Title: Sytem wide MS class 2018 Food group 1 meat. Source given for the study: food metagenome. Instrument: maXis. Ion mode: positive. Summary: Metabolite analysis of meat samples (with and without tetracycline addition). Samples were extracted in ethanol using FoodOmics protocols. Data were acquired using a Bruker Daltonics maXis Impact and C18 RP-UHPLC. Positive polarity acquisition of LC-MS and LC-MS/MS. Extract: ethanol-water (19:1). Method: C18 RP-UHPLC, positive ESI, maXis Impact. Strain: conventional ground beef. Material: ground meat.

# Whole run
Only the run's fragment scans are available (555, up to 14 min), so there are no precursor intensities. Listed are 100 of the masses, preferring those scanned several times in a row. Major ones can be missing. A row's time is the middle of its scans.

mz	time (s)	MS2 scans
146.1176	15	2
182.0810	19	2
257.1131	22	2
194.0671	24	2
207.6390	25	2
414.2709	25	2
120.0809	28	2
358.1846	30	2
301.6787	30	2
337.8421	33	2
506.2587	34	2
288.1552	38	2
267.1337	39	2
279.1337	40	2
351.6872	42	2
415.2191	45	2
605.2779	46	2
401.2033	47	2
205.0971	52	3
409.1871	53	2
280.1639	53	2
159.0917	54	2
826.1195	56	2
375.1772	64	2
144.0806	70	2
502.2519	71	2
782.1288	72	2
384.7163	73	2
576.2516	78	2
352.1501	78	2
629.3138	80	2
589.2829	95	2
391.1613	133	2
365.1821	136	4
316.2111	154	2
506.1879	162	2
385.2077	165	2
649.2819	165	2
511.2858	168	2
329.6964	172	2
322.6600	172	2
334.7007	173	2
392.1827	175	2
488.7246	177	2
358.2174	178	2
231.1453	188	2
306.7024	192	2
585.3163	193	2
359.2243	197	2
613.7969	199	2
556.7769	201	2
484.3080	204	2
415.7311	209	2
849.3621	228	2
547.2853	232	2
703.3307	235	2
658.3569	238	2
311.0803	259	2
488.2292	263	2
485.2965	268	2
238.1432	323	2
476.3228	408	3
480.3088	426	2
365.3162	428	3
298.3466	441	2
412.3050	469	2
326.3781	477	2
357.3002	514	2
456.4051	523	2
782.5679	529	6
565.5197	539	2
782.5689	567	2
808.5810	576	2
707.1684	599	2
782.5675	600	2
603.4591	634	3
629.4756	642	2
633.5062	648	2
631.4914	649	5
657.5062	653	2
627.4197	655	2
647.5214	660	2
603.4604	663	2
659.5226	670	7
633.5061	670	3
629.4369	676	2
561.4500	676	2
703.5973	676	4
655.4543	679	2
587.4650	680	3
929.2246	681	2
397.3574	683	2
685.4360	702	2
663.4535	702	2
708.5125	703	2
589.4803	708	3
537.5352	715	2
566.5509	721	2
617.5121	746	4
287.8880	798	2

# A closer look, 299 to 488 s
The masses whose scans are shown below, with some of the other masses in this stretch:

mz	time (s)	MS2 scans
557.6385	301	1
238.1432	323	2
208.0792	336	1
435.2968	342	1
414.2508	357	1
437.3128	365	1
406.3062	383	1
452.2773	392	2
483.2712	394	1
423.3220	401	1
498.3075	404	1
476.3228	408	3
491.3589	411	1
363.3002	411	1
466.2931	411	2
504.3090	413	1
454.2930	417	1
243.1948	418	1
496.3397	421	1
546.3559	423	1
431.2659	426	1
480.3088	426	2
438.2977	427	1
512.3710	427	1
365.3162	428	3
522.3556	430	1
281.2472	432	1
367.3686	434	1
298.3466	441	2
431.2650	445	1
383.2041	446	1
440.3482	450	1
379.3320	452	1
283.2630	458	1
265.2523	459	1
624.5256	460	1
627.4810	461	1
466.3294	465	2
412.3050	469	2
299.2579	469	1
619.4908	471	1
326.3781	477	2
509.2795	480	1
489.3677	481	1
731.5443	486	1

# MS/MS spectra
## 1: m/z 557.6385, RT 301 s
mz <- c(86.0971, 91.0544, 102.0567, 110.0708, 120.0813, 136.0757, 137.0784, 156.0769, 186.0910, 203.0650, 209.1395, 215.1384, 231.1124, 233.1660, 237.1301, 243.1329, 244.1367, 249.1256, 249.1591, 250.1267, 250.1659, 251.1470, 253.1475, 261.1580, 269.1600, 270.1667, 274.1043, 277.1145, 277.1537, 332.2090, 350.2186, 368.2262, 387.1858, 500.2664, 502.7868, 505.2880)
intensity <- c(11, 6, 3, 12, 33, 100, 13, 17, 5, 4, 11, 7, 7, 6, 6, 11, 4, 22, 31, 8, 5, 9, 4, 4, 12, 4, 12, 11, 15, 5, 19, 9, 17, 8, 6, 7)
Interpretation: Low-mass fragments fit 156.0769 C6H10N3O2+, 136.0757 C8H10NO+, 120.0813 C8H10N+, 91.0544 C7H7+, 86.0971 C5H12N+. Commonly read as 136.0757 (tyrosine immonium), 120.0813 (phenylalanine immonium), though other structures fit. No confident formula. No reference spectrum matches.

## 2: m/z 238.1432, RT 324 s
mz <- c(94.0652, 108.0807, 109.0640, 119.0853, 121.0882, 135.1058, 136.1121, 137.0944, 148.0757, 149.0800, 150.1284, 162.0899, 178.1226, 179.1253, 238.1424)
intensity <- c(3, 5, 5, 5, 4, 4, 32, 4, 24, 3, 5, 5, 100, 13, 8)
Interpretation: Likely formula C13H19NO3 ([M+H]+, ion C13H20NO3+). Confidence 0.85.
Fragment ions: m/z 238.1424 C13H20NO3+ precursor | m/z 178.1226 C11H16NO+ (loss of C2H4O2) | m/z 150.1284 C10H16N+ (loss of C3H4O3) | m/z 148.0757 C9H10NO+ (loss of C4H10O2) | m/z 136.1121 C9H14N+ (loss of C4H6O3) | m/z 119.0853 C9H11+ (loss of C4H9NO3) | m/z 109.0640 C7H9O+ (loss of C6H11NO2) | m/z 108.0807 C7H10N+ (loss of C6H10O3)

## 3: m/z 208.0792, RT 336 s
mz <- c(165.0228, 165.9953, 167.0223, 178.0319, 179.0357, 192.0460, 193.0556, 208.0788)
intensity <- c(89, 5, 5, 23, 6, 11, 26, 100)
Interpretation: Best ion formula, uncertain: C11H14NOS+. The call may need more than this one scan.

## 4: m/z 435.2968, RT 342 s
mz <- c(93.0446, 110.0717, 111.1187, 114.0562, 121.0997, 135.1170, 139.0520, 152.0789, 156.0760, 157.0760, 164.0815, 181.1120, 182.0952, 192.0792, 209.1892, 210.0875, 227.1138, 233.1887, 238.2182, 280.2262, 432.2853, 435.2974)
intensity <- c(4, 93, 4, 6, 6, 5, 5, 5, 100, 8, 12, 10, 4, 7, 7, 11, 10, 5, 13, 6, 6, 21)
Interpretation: Likely formula C23H38N4O4 ([M+H]+, ion C23H39N4O4+).

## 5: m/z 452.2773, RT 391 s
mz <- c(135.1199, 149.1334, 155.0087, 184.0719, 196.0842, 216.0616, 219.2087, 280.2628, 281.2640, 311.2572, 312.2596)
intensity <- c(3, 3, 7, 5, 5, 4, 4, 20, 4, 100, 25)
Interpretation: The ion is C21H43NO7P+.

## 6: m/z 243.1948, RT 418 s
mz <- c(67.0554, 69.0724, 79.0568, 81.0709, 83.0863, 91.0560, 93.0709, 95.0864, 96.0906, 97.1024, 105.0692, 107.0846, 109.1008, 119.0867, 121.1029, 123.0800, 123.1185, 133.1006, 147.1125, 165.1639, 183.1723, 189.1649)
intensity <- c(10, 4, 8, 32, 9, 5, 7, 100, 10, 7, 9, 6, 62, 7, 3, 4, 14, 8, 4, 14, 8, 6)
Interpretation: Likely formula C14H26O3 ([M+H]+, ion C14H27O3+). This scan alone may not settle the call. Confidence 0.75.
Chance of each structure for C14H26O3 [M+H]+: 13-keto myristic acid, CC(=O)CCCCCCCCCCCC(=O)O (0.10) | something else (0.90)
Fragment ions: m/z 189.1649 C14H21+ (loss of 3 H2O) | m/z 165.1639 C12H21+ (loss of C2H6O3) | m/z 133.1006 C10H13+ | m/z 123.0800 C8H11O+ | m/z 119.0867 C9H11+ | m/z 109.1008 C8H13+ (loss of C6H14O3) | m/z 105.0692 C8H9+ | m/z 95.0864 C7H11+ (loss of C7H16O3) | m/z 93.0709 C7H9+ | m/z 83.0863 C6H11+ (loss of C8H16O3) | m/z 81.0709 C6H9+ (loss of C8H18O3)

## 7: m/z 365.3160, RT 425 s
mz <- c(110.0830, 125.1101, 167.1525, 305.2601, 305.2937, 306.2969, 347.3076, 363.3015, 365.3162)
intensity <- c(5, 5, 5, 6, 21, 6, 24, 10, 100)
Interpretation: The ion is C22H41N2O2+. This scan alone may not settle the call.

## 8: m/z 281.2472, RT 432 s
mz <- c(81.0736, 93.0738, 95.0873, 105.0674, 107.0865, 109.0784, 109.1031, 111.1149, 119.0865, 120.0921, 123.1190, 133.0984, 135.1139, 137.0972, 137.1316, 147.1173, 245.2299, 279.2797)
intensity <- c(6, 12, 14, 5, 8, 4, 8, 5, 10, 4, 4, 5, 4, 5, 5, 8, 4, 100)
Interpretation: Best ion formula, uncertain: C18H33O2+. Much of the strong signal is not assigned to this ion.

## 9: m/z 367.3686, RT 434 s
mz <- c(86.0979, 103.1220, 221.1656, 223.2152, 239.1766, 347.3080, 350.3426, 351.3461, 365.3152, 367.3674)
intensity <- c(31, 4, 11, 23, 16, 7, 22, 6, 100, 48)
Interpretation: Best ion formula, uncertain: C23H47N2O+.

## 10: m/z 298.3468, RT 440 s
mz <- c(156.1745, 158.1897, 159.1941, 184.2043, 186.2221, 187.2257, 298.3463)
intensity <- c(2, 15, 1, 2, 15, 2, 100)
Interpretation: Best ion formula, uncertain: C20H44N+. The call may need more than this one scan. Confidence 0.64.
Fragment ions: m/z 298.3463 C20H44N+ precursor | m/z 186.2221 C12H28N+ (loss of C8H16) | m/z 158.1897 C10H24N+ (loss of C10H20) | m/z 156.1745 C10H22N+ (loss of C10H22)

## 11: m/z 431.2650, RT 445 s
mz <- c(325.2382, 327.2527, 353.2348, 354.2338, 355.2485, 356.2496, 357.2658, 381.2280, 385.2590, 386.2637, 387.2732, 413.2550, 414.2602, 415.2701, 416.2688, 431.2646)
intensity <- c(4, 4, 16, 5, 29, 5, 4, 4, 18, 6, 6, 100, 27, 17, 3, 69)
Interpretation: Best ion formula, uncertain: C23H35N4O4+. Confidence 0.62.
Fragment ions: m/z 431.2646 C23H35N4O4+ precursor | m/z 413.2550 C23H33N4O3+ (loss of H2O) | m/z 385.2590 C22H33N4O2+ (loss of CH2O2) | m/z 357.2658 C21H33N4O+ (loss of C2H2O3) | m/z 355.2485 C21H31N4O+ (loss of C2H4O3) | m/z 353.2348 C21H29N4O+ (loss of C2H6O3)

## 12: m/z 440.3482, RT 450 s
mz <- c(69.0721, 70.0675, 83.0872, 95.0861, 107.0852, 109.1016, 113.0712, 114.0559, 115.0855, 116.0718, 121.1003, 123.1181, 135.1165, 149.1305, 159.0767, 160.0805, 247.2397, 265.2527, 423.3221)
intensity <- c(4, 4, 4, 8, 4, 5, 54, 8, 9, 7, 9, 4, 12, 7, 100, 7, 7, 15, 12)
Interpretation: Lipid FA 18:1 amide of citrulline (C24H45N3O4, [M+H]+), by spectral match.
Fragment ions: m/z 423.3221 C24H43N2O4+ (loss of NH3) | m/z 265.2527 C18H33O+ (loss of C6H13N3O3) | m/z 159.0767 C6H11N2O3+ | m/z 135.1165 C10H15+ | m/z 114.0559 C5H8NO2+ | m/z 113.0712 C5H9N2O+ | m/z 109.1016 C8H13+ | m/z 107.0852 C8H11+ | m/z 95.0861 C7H11+

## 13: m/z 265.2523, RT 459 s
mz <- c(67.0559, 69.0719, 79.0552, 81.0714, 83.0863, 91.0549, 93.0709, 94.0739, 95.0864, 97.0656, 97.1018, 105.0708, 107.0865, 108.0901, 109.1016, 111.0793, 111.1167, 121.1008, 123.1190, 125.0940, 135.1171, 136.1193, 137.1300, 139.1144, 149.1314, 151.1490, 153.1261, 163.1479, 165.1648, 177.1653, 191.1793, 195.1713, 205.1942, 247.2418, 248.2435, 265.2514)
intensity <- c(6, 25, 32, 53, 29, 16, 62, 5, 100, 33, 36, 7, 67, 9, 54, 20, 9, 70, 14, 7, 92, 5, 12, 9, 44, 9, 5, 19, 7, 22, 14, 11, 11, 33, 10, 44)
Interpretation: The ion is C18H33O+. Confidence 1.00.
Fragment ions: m/z 265.2514 C18H33O+ precursor | m/z 247.2418 C18H31+ (loss of H2O) | m/z 191.1793 C14H23+ (loss of C4H10O) | m/z 165.1648 C12H21+ (loss of C6H12O) | m/z 163.1479 C12H19+ (loss of C6H14O) | m/z 151.1490 C11H19+ (loss of C7H14O) | m/z 135.1171 C10H15+ (loss of C8H18O) | m/z 121.1008 C9H13+ (loss of C9H20O) | m/z 111.1167 C8H15+ (loss of C10H18O) | m/z 109.1016 C8H13+ (loss of C10H20O) | m/z 107.0865 C8H11+ (loss of C10H22O) | m/z 105.0708 C8H9+ | m/z 97.1018 C7H13+ (loss of C11H20O) | m/z 97.0656 C6H9O+ (loss of C12H24) | m/z 95.0864 C7H11+ (loss of C11H22O) | m/z 93.0709 C7H9+ (loss of C11H24O) | m/z 91.0549 C7H7+ | m/z 83.0863 C6H11+ (loss of C12H22O) | m/z 79.0552 C6H7+ (loss of C12H26O)

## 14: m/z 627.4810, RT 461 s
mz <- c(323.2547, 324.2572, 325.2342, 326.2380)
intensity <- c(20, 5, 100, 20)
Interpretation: The ion is C34H68NaO8+. Confidence 0.99.
Fragment ions: m/z 325.2342 C17H34NaO4+

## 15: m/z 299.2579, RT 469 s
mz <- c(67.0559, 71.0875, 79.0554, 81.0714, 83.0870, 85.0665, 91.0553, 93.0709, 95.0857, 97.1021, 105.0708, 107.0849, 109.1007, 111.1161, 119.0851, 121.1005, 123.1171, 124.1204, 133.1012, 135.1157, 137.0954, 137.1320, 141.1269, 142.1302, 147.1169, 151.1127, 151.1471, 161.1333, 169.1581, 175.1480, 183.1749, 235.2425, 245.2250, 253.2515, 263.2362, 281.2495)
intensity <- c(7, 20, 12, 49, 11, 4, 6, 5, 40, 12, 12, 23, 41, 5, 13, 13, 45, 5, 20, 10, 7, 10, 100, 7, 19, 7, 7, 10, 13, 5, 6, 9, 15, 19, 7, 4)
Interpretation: [M+H]+ of C18H34O3; best candidate, uncertain: 10-Oxooctadecanoic acid, CCCCCCCCC(=O)CCCCCCCCC(=O)O. Confidence 0.65.
Chance of each structure for C18H34O3 [M+H]+: 10-Oxooctadecanoic acid, CCCCCCCCC(=O)CCCCCCCCC(=O)O (0.65) | something else (0.35)
Fragment ions: m/z 235.2425 C17H31+ (loss of CH2O2 + H2O) | m/z 183.1749 C12H23O+ (loss of C6H12O2) | m/z 169.1581 C11H21O+ (loss of C7H14O2) | m/z 161.1333 C12H17+ | m/z 151.1127 C10H15O+ | m/z 147.1169 C11H15+ | m/z 141.1269 C9H17O+ (loss of C9H18O2) | m/z 137.1320 C10H17+ (loss of C8H18O3) | m/z 137.0954 C9H13O+ | m/z 133.1012 C10H13+ | m/z 123.1171 C9H15+ (loss of C9H20O3) | m/z 121.1005 C9H13+ | m/z 119.0851 C9H11+ | m/z 111.1161 C8H15+ (loss of C10H20O3) | m/z 109.1007 C8H13+ (loss of C10H22O3) | m/z 107.0849 C8H11+ | m/z 105.0708 C8H9+ | m/z 97.1021 C7H13+ | m/z 95.0857 C7H11+ | m/z 93.0709 C7H9+ | m/z 91.0553 C7H7+

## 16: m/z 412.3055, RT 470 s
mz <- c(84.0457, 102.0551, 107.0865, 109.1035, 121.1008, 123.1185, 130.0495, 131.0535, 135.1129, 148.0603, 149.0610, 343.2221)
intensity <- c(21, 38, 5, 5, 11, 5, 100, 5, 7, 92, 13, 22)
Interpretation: A weak lead: FA 18:1 amide of glutamic acid, C23H41NO5, [M+H]+. Confidence 0.52.
Fragment ions: m/z 148.0603 C5H10NO4+ | m/z 130.0495 C5H8NO3+ | m/z 121.1008 C9H13+ | m/z 107.0865 C8H11+ | m/z 102.0551 C4H8NO2+

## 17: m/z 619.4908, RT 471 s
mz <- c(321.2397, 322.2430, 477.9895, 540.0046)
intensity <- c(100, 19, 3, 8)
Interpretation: Appears at about the same time as scan 15, and the two masses fit one molecule, C18H34O3, as [M+H]+ there and [2M+Na]+ here. The ion is then C36H68NaO6+.
Fragment ions: m/z 321.2397 C18H34NaO3+

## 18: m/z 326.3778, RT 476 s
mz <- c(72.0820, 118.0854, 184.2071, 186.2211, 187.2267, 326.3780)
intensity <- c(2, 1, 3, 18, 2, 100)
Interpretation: The ion is C22H48N+. Confidence 1.00. Likely class: Organonitrogen compounds.
Fragment ions: m/z 326.3780 C22H48N+ precursor | m/z 186.2211 C12H28N+ (loss of C10H20) | m/z 184.2071 C12H26N+ (loss of C10H22)

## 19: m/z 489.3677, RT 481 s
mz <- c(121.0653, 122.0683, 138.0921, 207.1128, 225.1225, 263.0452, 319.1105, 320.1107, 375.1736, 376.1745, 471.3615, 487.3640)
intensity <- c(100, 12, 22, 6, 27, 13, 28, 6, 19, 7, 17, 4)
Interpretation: Likely formula C29H48N2O4 ([M+H]+, ion C29H49N2O4+). Confidence 0.92.
Chance of each structure for C29H48N2O4 [M+H]+: CCCCCCCCC=CCCCCCCCC(=O)NC(CO)C(=O)NCCc1ccc(O)cc1 (in silico) (0.21) | something else (0.79)
Fragment ions: m/z 207.1128 C11H15N2O2+ | m/z 138.0921 C8H12NO+ | m/z 121.0653 C8H9O+

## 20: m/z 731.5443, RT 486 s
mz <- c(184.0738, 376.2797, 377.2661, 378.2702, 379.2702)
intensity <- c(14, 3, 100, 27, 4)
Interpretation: The ion is C42H76NaO8+. Confidence 0.94.
Fragment ions: m/z 377.2661 C21H38NaO4+

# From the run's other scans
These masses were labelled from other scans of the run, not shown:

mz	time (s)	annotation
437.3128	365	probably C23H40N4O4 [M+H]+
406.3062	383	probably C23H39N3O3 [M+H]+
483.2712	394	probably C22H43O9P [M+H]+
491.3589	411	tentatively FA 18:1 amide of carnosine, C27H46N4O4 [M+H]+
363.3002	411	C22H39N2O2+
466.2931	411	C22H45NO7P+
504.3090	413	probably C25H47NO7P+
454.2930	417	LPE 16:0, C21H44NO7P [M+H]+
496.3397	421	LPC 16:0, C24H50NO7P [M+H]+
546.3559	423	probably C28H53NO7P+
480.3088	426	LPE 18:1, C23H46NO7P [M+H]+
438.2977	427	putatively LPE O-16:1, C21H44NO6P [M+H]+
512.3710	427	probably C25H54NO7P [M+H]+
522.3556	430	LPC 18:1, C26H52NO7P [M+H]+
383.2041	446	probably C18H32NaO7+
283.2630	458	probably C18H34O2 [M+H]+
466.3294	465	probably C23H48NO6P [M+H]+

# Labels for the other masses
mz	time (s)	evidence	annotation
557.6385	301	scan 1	not assigned
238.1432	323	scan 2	probably C13H19NO3 [M+H]+
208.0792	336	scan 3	tentatively C11H14NOS+
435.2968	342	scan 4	probably C23H38N4O4 [M+H]+
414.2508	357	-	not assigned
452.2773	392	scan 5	probably C21H43NO7P+
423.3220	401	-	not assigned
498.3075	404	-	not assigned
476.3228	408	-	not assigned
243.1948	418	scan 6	probably C14H26O3 [M+H]+
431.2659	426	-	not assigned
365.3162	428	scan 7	probably C22H41N2O2+
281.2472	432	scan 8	tentatively C18H33O2+ (the spectrum may be mixed)
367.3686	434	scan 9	tentatively C23H47N2O+
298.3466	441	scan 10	tentatively C20H44N+
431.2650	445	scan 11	tentatively C23H35N4O4+
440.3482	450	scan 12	putatively FA 18:1 amide of citrulline, C24H45N3O4 [M+H]+
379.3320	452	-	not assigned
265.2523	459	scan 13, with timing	probably [M+H-H2O]+ of the molecule that gives 283.2630 (C18H34O2)
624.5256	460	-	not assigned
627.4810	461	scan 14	C34H68NaO8+
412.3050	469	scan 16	tentatively FA 18:1 amide of glutamic acid, C23H41NO5 [M+H]+
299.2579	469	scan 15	tentatively 10-Oxooctadecanoic acid, C18H34O3 [M+H]+
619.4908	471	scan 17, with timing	probably [2M+Na]+ of the molecule that gives 299.2579 (tentatively 10-Oxooctadecanoic acid)
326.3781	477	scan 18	C22H48N+
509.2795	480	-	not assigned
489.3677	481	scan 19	probably C29H48N2O4 [M+H]+
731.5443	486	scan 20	C42H76NaO8+

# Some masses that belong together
- At 458 s, 2 masses probably come from one molecule, C18H34O2: 283.2630 [M+H]+ and 265.2523 [M+H-H2O]+.
- At 469 s, 2 masses probably come from one molecule, tentatively 10-Oxooctadecanoic acid (C18H34O3): 299.2579 [M+H]+ and 619.4908 [2M+Na]+.